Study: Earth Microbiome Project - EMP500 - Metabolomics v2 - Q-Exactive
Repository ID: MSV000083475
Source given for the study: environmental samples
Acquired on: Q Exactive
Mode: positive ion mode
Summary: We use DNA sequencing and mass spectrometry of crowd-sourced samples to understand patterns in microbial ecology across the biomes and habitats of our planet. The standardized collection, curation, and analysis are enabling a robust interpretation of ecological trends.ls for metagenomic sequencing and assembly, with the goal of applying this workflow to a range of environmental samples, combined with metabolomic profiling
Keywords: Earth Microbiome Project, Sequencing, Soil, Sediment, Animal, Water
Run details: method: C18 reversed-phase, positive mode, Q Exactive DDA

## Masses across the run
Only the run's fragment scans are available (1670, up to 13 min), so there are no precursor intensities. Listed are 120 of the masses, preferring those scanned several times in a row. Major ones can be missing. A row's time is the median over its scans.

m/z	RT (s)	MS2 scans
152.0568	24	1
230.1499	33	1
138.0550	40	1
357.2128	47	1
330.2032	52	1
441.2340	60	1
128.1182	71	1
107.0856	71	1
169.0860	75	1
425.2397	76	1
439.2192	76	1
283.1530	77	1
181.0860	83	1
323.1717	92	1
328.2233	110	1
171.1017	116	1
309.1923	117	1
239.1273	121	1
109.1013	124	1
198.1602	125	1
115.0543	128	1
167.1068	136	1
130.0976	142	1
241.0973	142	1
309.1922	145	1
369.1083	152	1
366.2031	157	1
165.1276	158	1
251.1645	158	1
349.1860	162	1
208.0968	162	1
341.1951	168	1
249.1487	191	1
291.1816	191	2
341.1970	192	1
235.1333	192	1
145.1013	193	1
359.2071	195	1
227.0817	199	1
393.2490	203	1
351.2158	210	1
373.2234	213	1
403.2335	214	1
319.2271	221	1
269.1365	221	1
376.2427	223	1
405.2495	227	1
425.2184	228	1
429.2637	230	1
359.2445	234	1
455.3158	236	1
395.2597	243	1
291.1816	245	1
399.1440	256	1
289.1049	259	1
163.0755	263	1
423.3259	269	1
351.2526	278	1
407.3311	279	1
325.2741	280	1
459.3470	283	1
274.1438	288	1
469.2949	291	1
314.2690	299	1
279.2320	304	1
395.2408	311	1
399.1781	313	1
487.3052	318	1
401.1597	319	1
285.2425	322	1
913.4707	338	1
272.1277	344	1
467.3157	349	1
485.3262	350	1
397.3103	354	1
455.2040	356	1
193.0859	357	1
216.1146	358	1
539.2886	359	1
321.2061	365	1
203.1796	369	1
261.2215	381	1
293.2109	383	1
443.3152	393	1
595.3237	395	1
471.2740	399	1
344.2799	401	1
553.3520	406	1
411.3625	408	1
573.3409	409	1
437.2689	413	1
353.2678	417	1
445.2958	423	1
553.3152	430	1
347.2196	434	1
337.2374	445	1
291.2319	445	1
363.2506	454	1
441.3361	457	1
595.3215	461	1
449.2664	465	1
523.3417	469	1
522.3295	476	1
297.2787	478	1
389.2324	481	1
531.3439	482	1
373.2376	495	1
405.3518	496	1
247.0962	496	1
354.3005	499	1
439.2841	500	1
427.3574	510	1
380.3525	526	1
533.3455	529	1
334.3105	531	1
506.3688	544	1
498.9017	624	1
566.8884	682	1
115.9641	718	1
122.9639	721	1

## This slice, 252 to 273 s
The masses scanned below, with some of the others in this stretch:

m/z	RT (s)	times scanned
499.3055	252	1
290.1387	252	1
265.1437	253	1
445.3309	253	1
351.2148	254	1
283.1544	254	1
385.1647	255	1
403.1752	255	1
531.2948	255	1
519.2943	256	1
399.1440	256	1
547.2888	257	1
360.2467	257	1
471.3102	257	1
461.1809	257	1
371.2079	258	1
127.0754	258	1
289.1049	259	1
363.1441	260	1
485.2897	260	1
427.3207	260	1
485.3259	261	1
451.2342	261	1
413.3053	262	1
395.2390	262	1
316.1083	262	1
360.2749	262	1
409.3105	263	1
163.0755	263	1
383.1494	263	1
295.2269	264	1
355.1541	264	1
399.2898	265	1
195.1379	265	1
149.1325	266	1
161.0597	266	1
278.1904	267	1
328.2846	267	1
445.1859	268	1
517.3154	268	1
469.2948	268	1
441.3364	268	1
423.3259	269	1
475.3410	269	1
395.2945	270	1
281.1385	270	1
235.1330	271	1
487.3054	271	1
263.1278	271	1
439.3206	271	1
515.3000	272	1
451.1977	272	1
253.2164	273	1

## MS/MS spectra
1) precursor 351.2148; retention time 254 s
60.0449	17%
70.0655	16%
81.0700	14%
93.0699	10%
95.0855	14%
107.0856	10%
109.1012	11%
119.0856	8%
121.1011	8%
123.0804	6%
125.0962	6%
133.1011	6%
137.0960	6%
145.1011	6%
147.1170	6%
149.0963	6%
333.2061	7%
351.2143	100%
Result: Small ions: 149.0963 C10H13O+, 145.1011 C11H13+, 137.0960 C9H13O+, 125.0962 C8H13O+, 123.0804 C8H11O+, 119.0856 C9H11+, 109.1012 C8H13+, 107.0856 C8H11+, 95.0855 C7H11+, 93.0699 C7H9+, 81.0700 C6H9+, 70.0655 C4H8N+, 60.0449 C2H6NO+. Possible markers: 70.0655 (proline immonium).

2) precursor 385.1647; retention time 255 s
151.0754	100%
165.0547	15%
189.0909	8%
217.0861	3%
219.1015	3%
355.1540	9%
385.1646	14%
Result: The ion is C22H25O6+.
Annotated peaks: 151.0754 = C9H11O2+; 165.0547 = C9H9O3+; 189.0909 = C12H13O2+; 355.1540 = C21H23O5+ (loss of CH2O); 385.1646 = C22H25O6+ (precursor)

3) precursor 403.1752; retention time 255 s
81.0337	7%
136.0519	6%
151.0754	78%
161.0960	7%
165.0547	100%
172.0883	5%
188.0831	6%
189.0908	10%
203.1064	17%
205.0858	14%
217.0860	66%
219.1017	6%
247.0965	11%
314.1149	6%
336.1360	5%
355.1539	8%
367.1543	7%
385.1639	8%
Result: Tentatively Magnone a, COc1ccc(C(=O)C2COC(c3ccc(OC)c(OC)c3)C2CO)cc1OC or a related isomer (C22H26O7, [M+H]+). Likely class: Furanoid lignans.
Annotated peaks: 81.0337 = C5H5O+; 151.0754 = C9H11O2+; 161.0960 = C11H13O+; 165.0547 = C9H9O3+; 189.0908 = C12H13O2+; 203.1064 = C13H15O2+; 205.0858 = C12H13O3+; 217.0860 = C13H13O3+; 219.1017 = C13H15O3+; 247.0965 = C14H15O4+; 355.1539 = C21H23O5+ (loss of CH4O2); 367.1543 = C22H23O5+ (loss of 2 H2O); 385.1639 = C22H25O6+ (loss of H2O)
Structure candidates for C22H26O7 [M+H]+, most likely first: 0.33 Magnone a, COc1ccc(C(=O)C2COC(c3ccc(OC)c(OC)c3)C2CO)cc1OC; 0.67 not listed

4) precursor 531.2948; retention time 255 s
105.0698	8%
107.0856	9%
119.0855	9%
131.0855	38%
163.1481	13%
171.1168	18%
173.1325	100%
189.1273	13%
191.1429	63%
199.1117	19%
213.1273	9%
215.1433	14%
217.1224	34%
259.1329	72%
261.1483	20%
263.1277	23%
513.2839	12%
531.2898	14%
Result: Tentative composition C30H43O8+.
Annotated peaks: 105.0698 = C8H9+; 107.0856 = C8H11+; 119.0855 = C9H11+; 131.0855 = C10H11+; 163.1481 = C12H19+; 171.1168 = C13H15+; 173.1325 = C13H17+; 189.1273 = C13H17O+; 191.1429 = C13H19O+; 199.1117 = C14H15O+; 213.1273 = C15H17O+; 215.1433 = C15H19O+; 217.1224 = C14H17O2+; 259.1329 = C16H19O3+; 261.1483 = C16H21O3+; 263.1277 = C15H19O4+; 513.2839 = C30H41O7+ (loss of H2O); 531.2898 = C30H43O8+ (precursor)

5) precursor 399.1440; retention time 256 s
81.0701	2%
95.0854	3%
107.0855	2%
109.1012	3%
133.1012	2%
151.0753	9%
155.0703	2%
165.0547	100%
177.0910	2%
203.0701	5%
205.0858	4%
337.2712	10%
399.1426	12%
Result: C22H23O7+; most likely C22H22O7 as [M+H]+. No structure assigned.
Annotated peaks: 151.0753 = C9H11O2+; 165.0547 = C9H9O3+; 203.0701 = C12H11O3+; 399.1426 = C22H23O7+ (precursor)

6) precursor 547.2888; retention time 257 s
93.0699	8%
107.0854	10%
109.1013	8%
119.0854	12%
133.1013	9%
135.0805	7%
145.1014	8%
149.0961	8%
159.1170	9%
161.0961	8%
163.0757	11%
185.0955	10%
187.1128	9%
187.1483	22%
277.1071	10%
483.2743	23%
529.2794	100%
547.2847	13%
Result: Mass differences fit H2O to 529.2794. Candidate ion formulas, none certain: C30H43O9+, score 0.78. Under C30H43O9+: fragment formulas: 529.2794 C30H41O8+, 483.2743 C29H39O6+, 277.1071 C15H17O5+, 187.1483 C14H19+, 187.1128 C13H15O+, 185.0955 C13H13O+, 163.0757 C10H11O2+, 161.0961 C11H13O+, 159.1170 C12H15+, 149.0961 C10H13O+, 145.1014 C11H13+, 135.0805 C9H11O+, 119.0854 C9H11+, 109.1013 C8H13+, 107.0854 C8H11+, 93.0699 C7H9+.

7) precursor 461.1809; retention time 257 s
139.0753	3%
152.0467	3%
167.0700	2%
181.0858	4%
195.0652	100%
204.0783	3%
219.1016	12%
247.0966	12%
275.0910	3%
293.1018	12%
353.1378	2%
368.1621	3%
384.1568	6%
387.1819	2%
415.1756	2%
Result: The ion is C24H29O9+.
Annotated peaks: 195.0652 = C10H11O4+; 219.1016 = C13H15O3+; 247.0966 = C14H15O4+; 293.1018 = C15H17O6+

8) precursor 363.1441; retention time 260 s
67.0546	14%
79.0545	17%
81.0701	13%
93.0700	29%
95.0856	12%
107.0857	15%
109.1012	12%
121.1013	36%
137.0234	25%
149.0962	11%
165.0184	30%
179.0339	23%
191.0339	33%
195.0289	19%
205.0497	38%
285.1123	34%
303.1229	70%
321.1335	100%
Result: The ion is C19H23O7+.
Annotated peaks: 67.0546 = C5H7+; 79.0545 = C6H7+; 81.0701 = C6H9+; 93.0700 = C7H9+; 95.0856 = C7H11+; 107.0857 = C8H11+; 109.1012 = C8H13+; 137.0234 = C7H5O3+; 149.0962 = C10H13O+; 165.0184 = C8H5O4+; 179.0339 = C9H7O4+; 191.0339 = C10H7O4+; 195.0289 = C9H7O5+; 205.0497 = C11H9O4+; 285.1123 = C17H17O4+ (loss of C2H6O3); 303.1229 = C17H19O5+ (loss of C2H4O2); 321.1335 = C17H21O6+ (loss of C2H2O)

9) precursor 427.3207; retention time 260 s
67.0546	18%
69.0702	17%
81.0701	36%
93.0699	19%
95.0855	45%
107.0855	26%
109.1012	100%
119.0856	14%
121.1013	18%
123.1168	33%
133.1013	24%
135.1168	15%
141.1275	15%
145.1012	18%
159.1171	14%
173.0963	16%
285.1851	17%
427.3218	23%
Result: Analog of Oleanolic acid (CC1(C)CCC2(C(=O)O)CCC3(C)C(=CCC4C5(C)CCC(O)C(C)(C)C5CCC43C)C2C1); mass difference -30.0470, -C2H6. (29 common, 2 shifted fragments) Likely C28H42O3, observed as [M+H]+. The scaffold is a hypothesis.
Annotated peaks: 67.0546 = C5H7+; 69.0702 = C5H9+; 81.0701 = C6H9+; 93.0699 = C7H9+; 95.0855 = C7H11+; 107.0855 = C8H11+; 109.1012 = C8H13+; 119.0856 = C9H11+; 145.1012 = C11H13+; 159.1171 = C12H15+; 173.0963 = C12H13O+; 427.3218 = C28H43O3+ (precursor)

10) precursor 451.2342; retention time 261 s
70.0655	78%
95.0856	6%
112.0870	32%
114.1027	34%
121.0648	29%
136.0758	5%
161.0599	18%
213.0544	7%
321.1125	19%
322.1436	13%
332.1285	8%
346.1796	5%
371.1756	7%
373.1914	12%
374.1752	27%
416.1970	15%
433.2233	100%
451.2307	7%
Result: C25H31N4O4+; most likely C25H30N4O4 as [M+H]+. No structure assigned.
Annotated peaks: 70.0655 = C4H8N+; 95.0856 = C7H11+; 112.0870 = C5H10N3+; 114.1027 = C5H12N3+; 121.0648 = C8H9O+; 136.0758 = C8H10NO+; 161.0599 = C10H9O2+; 213.0544 = C13H9O3+; 321.1125 = C20H17O4+; 322.1436 = C20H20NO3+; 332.1285 = C21H18NO3+; 346.1796 = C23H24NO2+; 371.1756 = C24H23N2O2+; 373.1914 = C24H25N2O2+ (loss of CH6N2O2); 374.1752 = C24H24NO3+ (loss of CH7N3O); 416.1970 = C25H26N3O3+ (loss of H2O + NH3); 433.2233 = C25H29N4O3+ (loss of H2O); 451.2307 = C25H31N4O4+ (precursor)

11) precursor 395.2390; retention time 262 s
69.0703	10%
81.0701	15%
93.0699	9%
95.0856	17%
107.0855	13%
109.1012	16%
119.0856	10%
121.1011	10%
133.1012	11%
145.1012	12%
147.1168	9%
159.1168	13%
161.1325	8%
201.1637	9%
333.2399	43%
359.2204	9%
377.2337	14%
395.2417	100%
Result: C20H36NaO6+; most likely C20H36O6 as [M+Na]+. No structure assigned.
Annotated peaks: 69.0703 = C5H9+; 81.0701 = C6H9+; 93.0699 = C7H9+; 95.0856 = C7H11+; 107.0855 = C8H11+; 109.1012 = C8H13+; 119.0856 = C9H11+; 145.1012 = C11H13+; 159.1168 = C12H15+; 161.1325 = C12H17+; 201.1637 = C15H21+; 333.2399 = C19H34NaO3+ (loss of CH2O3); 395.2417 = C20H36NaO6+ (precursor)

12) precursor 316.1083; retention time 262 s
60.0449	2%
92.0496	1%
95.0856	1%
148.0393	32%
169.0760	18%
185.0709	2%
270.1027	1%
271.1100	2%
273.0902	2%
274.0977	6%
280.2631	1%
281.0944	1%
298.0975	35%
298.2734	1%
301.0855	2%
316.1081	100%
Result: C19H14N3O2+; most likely C19H13N3O2 as [M+H]+. No structure assigned.
Annotated peaks: 148.0393 = C8H6NO2+; 169.0760 = C11H9N2+; 185.0709 = C11H9N2O+; 274.0977 = C17H12N3O+ (loss of C2H2O); 298.0975 = C19H12N3O+ (loss of H2O); 316.1081 = C19H14N3O2+ (precursor)
Structure candidates for C19H13N3O2 [M+H]+, most likely first: 0.18 CC(=O)c1cnccc1C(=O)c1nccc2c1[nH]c1ccccc12; 0.04 CC1(O)c2cnccc2C(=O)c2nccc3c4ccccc4n1c23 (in silico); 0.78 not listed

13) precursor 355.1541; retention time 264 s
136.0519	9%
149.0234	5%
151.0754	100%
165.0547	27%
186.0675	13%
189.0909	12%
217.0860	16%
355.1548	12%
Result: The ion is C21H23O5+.
Annotated peaks: 149.0234 = C8H5O3+; 151.0754 = C9H11O2+; 165.0547 = C9H9O3+; 186.0675 = C12H10O2+•; 189.0909 = C12H13O2+; 217.0860 = C13H13O3+; 355.1548 = C21H23O5+ (precursor)

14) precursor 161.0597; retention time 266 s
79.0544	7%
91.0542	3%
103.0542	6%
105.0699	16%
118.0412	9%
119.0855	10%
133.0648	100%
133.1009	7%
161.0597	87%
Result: Level 2: 4-Methoxycinnamic acid | C10H10O3 | [M+H-H2O]+ | COc1ccc(C=CC(=O)O)cc1. (Phenylpropanoids and polyketides > Cinnamic acids and derivatives).
Annotated peaks: 79.0544 = C6H7+ (loss of C4H2O2); 103.0542 = C8H7+ (loss of C2H2O2); 105.0699 = C8H9+ (loss of C2O2); 133.0648 = C9H9O+ (loss of CO); 161.0597 = C10H9O2+ (precursor)

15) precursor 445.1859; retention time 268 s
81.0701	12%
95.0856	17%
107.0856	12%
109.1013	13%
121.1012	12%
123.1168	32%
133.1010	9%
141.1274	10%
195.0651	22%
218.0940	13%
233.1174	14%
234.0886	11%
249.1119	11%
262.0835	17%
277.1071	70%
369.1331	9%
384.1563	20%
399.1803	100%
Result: The ion is C24H29O8+.
Annotated peaks: 81.0701 = C6H9+; 95.0856 = C7H11+; 107.0856 = C8H11+; 109.1013 = C8H13+; 141.1274 = C9H17O+; 195.0651 = C10H11O4+; 218.0940 = C13H14O3+•; 233.1174 = C14H17O3+; 234.0886 = C13H14O4+•; 249.1119 = C14H17O4+; 262.0835 = C14H14O5+•; 277.1071 = C15H17O5+; 369.1331 = C21H21O6+ (loss of C3H8O2); 384.1563 = C22H24O6+•; 399.1803 = C23H27O6+ (loss of CH2O2)

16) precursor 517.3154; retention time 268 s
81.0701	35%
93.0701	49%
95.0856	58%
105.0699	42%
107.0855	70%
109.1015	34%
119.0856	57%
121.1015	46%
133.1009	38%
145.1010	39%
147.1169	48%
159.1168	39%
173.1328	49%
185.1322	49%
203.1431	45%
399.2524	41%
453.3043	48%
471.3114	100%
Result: C30H45O7+; most likely C30H44O7 as [M+H]+. No structure assigned.
Annotated peaks: 81.0701 = C6H9+; 93.0701 = C7H9+; 95.0856 = C7H11+; 105.0699 = C8H9+; 107.0855 = C8H11+; 109.1015 = C8H13+; 119.0856 = C9H11+; 145.1010 = C11H13+; 159.1168 = C12H15+; 173.1328 = C13H17+; 185.1322 = C14H17+; 203.1431 = C14H19O+; 399.2524 = C25H35O4+; 471.3114 = C29H43O5+ (loss of CH2O2)

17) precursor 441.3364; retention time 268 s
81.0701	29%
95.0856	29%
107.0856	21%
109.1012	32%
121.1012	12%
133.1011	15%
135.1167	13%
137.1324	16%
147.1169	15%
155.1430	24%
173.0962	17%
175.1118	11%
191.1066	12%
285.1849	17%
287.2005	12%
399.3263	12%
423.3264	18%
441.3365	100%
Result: Level 3: related to the [M+H]+ ion of Ergosterol peroxide, CC(C)C(C)C=CC(C)C1CCC2C1(C)CCC1C23C=CC2(CC(O)CCC12C)OO3, with +C (+12.0000 Da). (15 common, 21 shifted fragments) That gives C29H44O3 ([M+H]+). The scaffold is a hypothesis.
Annotated peaks: 81.0701 = C6H9+; 95.0856 = C7H11+; 107.0856 = C8H11+; 109.1012 = C8H13+; 137.1324 = C10H17+; 173.0962 = C12H13O+; 175.1118 = C12H15O+; 191.1066 = C12H15O2+; 423.3264 = C29H43O2+ (loss of H2O); 441.3365 = C29H45O3+ (precursor)

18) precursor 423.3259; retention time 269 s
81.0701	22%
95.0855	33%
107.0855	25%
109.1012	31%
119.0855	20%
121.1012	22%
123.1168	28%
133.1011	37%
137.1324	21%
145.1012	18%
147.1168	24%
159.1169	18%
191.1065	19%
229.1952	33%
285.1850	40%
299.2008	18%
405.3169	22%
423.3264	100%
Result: Comes out with scan 17, and the two masses fit one molecule, C29H44O3, as [M+H]+ there and [M+H-H2O]+ here. The ion is then C29H43O2+.
Annotated peaks: 81.0701 = C6H9+; 95.0855 = C7H11+; 107.0855 = C8H11+; 109.1012 = C8H13+; 119.0855 = C9H11+; 137.1324 = C10H17+; 145.1012 = C11H13+; 159.1169 = C12H15+; 191.1065 = C12H15O2+; 229.1952 = C17H25+; 285.1850 = C19H25O2+; 299.2008 = C20H27O2+; 423.3264 = C29H43O2+ (precursor)

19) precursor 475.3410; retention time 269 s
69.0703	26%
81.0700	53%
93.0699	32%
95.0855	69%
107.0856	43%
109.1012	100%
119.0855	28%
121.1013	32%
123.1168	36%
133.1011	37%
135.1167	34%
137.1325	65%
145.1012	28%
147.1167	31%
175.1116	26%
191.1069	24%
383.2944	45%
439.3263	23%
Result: The ion is C29H47O5+.
Annotated peaks: 69.0703 = C5H9+; 81.0700 = C6H9+; 93.0699 = C7H9+; 95.0855 = C7H11+; 107.0856 = C8H11+; 109.1012 = C8H13+; 119.0855 = C9H11+; 137.1325 = C10H17+; 145.1012 = C11H13+; 175.1116 = C12H15O+; 191.1069 = C12H15O2+; 383.2944 = C26H39O2+ (loss of C3H8O3)

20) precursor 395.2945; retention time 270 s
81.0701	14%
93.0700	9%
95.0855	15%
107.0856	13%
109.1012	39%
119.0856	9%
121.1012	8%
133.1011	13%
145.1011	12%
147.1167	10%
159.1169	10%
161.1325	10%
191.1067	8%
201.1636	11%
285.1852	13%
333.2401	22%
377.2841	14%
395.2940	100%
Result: The ion is C27H39O2+.
Annotated peaks: 81.0701 = C6H9+; 93.0700 = C7H9+; 95.0855 = C7H11+; 107.0856 = C8H11+; 109.1012 = C8H13+; 119.0856 = C9H11+; 145.1011 = C11H13+; 159.1169 = C12H15+; 161.1325 = C12H17+; 191.1067 = C12H15O2+; 201.1636 = C15H21+; 285.1852 = C19H25O2+; 377.2841 = C27H37O+ (loss of H2O); 395.2940 = C27H39O2+ (precursor)

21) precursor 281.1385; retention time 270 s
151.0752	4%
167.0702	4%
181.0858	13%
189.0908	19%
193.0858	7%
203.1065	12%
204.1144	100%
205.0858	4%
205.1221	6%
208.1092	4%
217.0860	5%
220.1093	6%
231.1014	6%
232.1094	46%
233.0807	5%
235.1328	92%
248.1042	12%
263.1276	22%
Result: C15H21O5+; most likely C15H20O5 as [M+H]+. No structure assigned.
Annotated peaks: 181.0858 = C10H13O3+; 189.0908 = C12H13O2+ (loss of C3H8O3); 193.0858 = C11H13O3+ (loss of C4H8O2); 203.1065 = C13H15O2+ (loss of C2H6O3); 204.1144 = C13H16O2+•; 205.1221 = C13H17O2+ (loss of C2H4O3); 217.0860 = C13H13O3+; 231.1014 = C14H15O3+; 232.1094 = C14H16O3+•; 233.0807 = C13H13O4+; 235.1328 = C14H19O3+ (loss of CH2O2); 248.1042 = C14H16O4+•; 263.1276 = C15H19O4+ (loss of H2O)
Structure candidates, most likely first: 0.45 3,4-dimethyl-5-(3,4,5-trimethoxyphenyl)oxolan-2-one, COc1cc(C2OC(=O)C(C)C2C)cc(OC)c1OC as [M+H]+; 0.05 3,4-dimethyl-5-(2,4,6-trimethoxyphenyl)oxolan-2-one, COc1cc(OC)c(C2OC(=O)C(C)C2C)c(OC)c1 as [M+H]+; 0.05 COc1cc(C(O)C(C)C(C)C(=O)O)cc(OC)c1OC as [M+H-H2O]+; 0.03 2-[(3,4,5-trimethoxyphenyl)methylidene]pentanoic acid, CCCC(=Cc1cc(OC)c(OC)c(OC)c1)C(=O)O as [M+H]+; 0.42 not listed

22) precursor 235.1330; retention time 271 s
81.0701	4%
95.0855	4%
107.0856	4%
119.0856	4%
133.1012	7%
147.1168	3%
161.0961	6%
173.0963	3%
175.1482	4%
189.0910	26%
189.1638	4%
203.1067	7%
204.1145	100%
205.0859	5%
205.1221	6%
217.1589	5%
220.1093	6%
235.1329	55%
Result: The ion is C14H19O3+.
Annotated peaks: 95.0855 = C7H11+; 161.0961 = C11H13O+ (loss of C3H6O2); 189.0910 = C12H13O2+ (loss of C2H6O); 203.1067 = C13H15O2+ (loss of CH4O); 204.1145 = C13H16O2+•; 205.0859 = C12H13O3+ (loss of C2H6); 205.1221 = C13H17O2+ (loss of CH2O); 235.1329 = C14H19O3+ (precursor)

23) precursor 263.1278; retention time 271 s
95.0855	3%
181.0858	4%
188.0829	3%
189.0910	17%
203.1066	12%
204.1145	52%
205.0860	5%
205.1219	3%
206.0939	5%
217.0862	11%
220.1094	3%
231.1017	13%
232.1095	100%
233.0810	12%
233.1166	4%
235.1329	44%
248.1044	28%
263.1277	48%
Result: Appears at about the same time as scan 21, and together they fit one molecule, C15H20O5, as [M+H]+ there and [M+H-H2O]+ here. The ion is then C15H19O4+.
Annotated peaks: 189.0910 = C12H13O2+ (loss of C3H6O2); 203.1066 = C13H15O2+ (loss of C2H4O2); 204.1145 = C13H16O2+•; 205.0860 = C12H13O3+ (loss of C3H6O); 217.0862 = C13H13O3+ (loss of C2H6O); 231.1017 = C14H15O3+ (loss of CH4O); 232.1095 = C14H16O3+•; 233.0810 = C13H13O4+ (loss of C2H6); 235.1329 = C14H19O3+ (loss of CO); 248.1044 = C14H16O4+•; 263.1277 = C15H19O4+ (precursor)

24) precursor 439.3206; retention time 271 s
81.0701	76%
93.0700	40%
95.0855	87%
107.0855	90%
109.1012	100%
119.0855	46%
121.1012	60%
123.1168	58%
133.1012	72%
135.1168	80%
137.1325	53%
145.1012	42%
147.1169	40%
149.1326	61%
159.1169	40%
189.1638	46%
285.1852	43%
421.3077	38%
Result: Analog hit: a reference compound | CC(=CCCC(C)C1CCC2(C)C3=CCC4C(C)(C)C(=O)CCC4(C)C3CCC12C)C(=O)O | [M+H]+ | delta -16.0313 | -CH4. (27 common, 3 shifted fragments) Likely C29H42O3, observed as [M+H]+. The link is tentative.
Annotated peaks: 81.0701 = C6H9+; 93.0700 = C7H9+; 95.0855 = C7H11+; 107.0855 = C8H11+; 109.1012 = C8H13+; 119.0855 = C9H11+; 137.1325 = C10H17+; 145.1012 = C11H13+; 149.1326 = C11H17+; 159.1169 = C12H15+; 189.1638 = C14H21+

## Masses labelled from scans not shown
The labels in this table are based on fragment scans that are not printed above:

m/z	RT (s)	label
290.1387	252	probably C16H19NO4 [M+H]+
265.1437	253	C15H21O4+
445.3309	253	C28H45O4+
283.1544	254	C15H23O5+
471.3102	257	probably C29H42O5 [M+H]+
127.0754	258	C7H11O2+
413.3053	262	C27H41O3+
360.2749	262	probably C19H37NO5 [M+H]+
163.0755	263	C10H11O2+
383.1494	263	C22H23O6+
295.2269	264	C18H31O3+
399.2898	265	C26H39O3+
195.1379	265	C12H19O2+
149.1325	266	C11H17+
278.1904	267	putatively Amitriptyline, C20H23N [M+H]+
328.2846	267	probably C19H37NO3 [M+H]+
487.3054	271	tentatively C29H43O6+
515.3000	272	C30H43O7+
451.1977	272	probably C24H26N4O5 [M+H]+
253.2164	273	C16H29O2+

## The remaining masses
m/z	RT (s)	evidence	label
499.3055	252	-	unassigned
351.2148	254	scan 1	unassigned
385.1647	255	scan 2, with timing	probably [M+H-H2O]+ of the molecule that gives 403.1752 (tentatively Magnone a or an isomer)
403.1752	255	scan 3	tentatively Magnone a or an isomer, C22H26O7 [M+H]+
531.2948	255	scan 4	tentatively C30H43O8+
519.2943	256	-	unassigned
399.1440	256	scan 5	probably C22H22O7 [M+H]+
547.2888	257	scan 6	unassigned
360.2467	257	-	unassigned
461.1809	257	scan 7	C24H29O9+
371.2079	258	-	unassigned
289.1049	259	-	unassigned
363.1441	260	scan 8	C19H23O7+
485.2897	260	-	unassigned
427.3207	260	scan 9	probably C28H42O3 [M+H]+
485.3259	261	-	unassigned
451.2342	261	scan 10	probably C25H30N4O4 [M+H]+
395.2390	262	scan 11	probably C20H36O6 [M+Na]+
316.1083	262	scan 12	probably C19H13N3O2 [M+H]+
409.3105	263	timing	probably [M+H-H2O]+ of the molecule that gives 427.3207 (C28H42O3)
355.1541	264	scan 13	C21H23O5+
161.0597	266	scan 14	putatively 4-Methoxycinnamic acid, C10H10O3 [M+H-H2O]+
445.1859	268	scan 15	C24H29O8+
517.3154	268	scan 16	probably C30H44O7 [M+H]+
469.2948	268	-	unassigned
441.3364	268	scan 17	probably C29H44O3 [M+H]+
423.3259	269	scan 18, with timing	probably [M+H-H2O]+ of the molecule that gives 441.3364 (C29H44O3)
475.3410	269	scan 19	C29H47O5+
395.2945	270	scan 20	C27H39O2+
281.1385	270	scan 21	probably C15H20O5 [M+H]+
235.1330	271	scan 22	C14H19O3+
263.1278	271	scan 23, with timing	probably [M+H-H2O]+ of the molecule that gives 281.1385 (C15H20O5)
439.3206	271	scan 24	probably C29H42O3 [M+H]+

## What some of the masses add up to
- At 255 s, 2 masses probably come from one molecule, tentatively Magnone a or an isomer (C22H26O7): 403.1752 [M+H]+ and 385.1647 [M+H-H2O]+.
- At 260 s, 2 masses probably come from one molecule, C28H42O3: 427.3207 [M+H]+ and 409.3105 [M+H-H2O]+.
- At 268 s, 2 masses probably come from one molecule, C29H44O3: 441.3364 [M+H]+ and 423.3259 [M+H-H2O]+.
- At 270 s, 2 masses probably come from one molecule, C15H20O5: 281.1385 [M+H]+ and 263.1278 [M+H-H2O]+.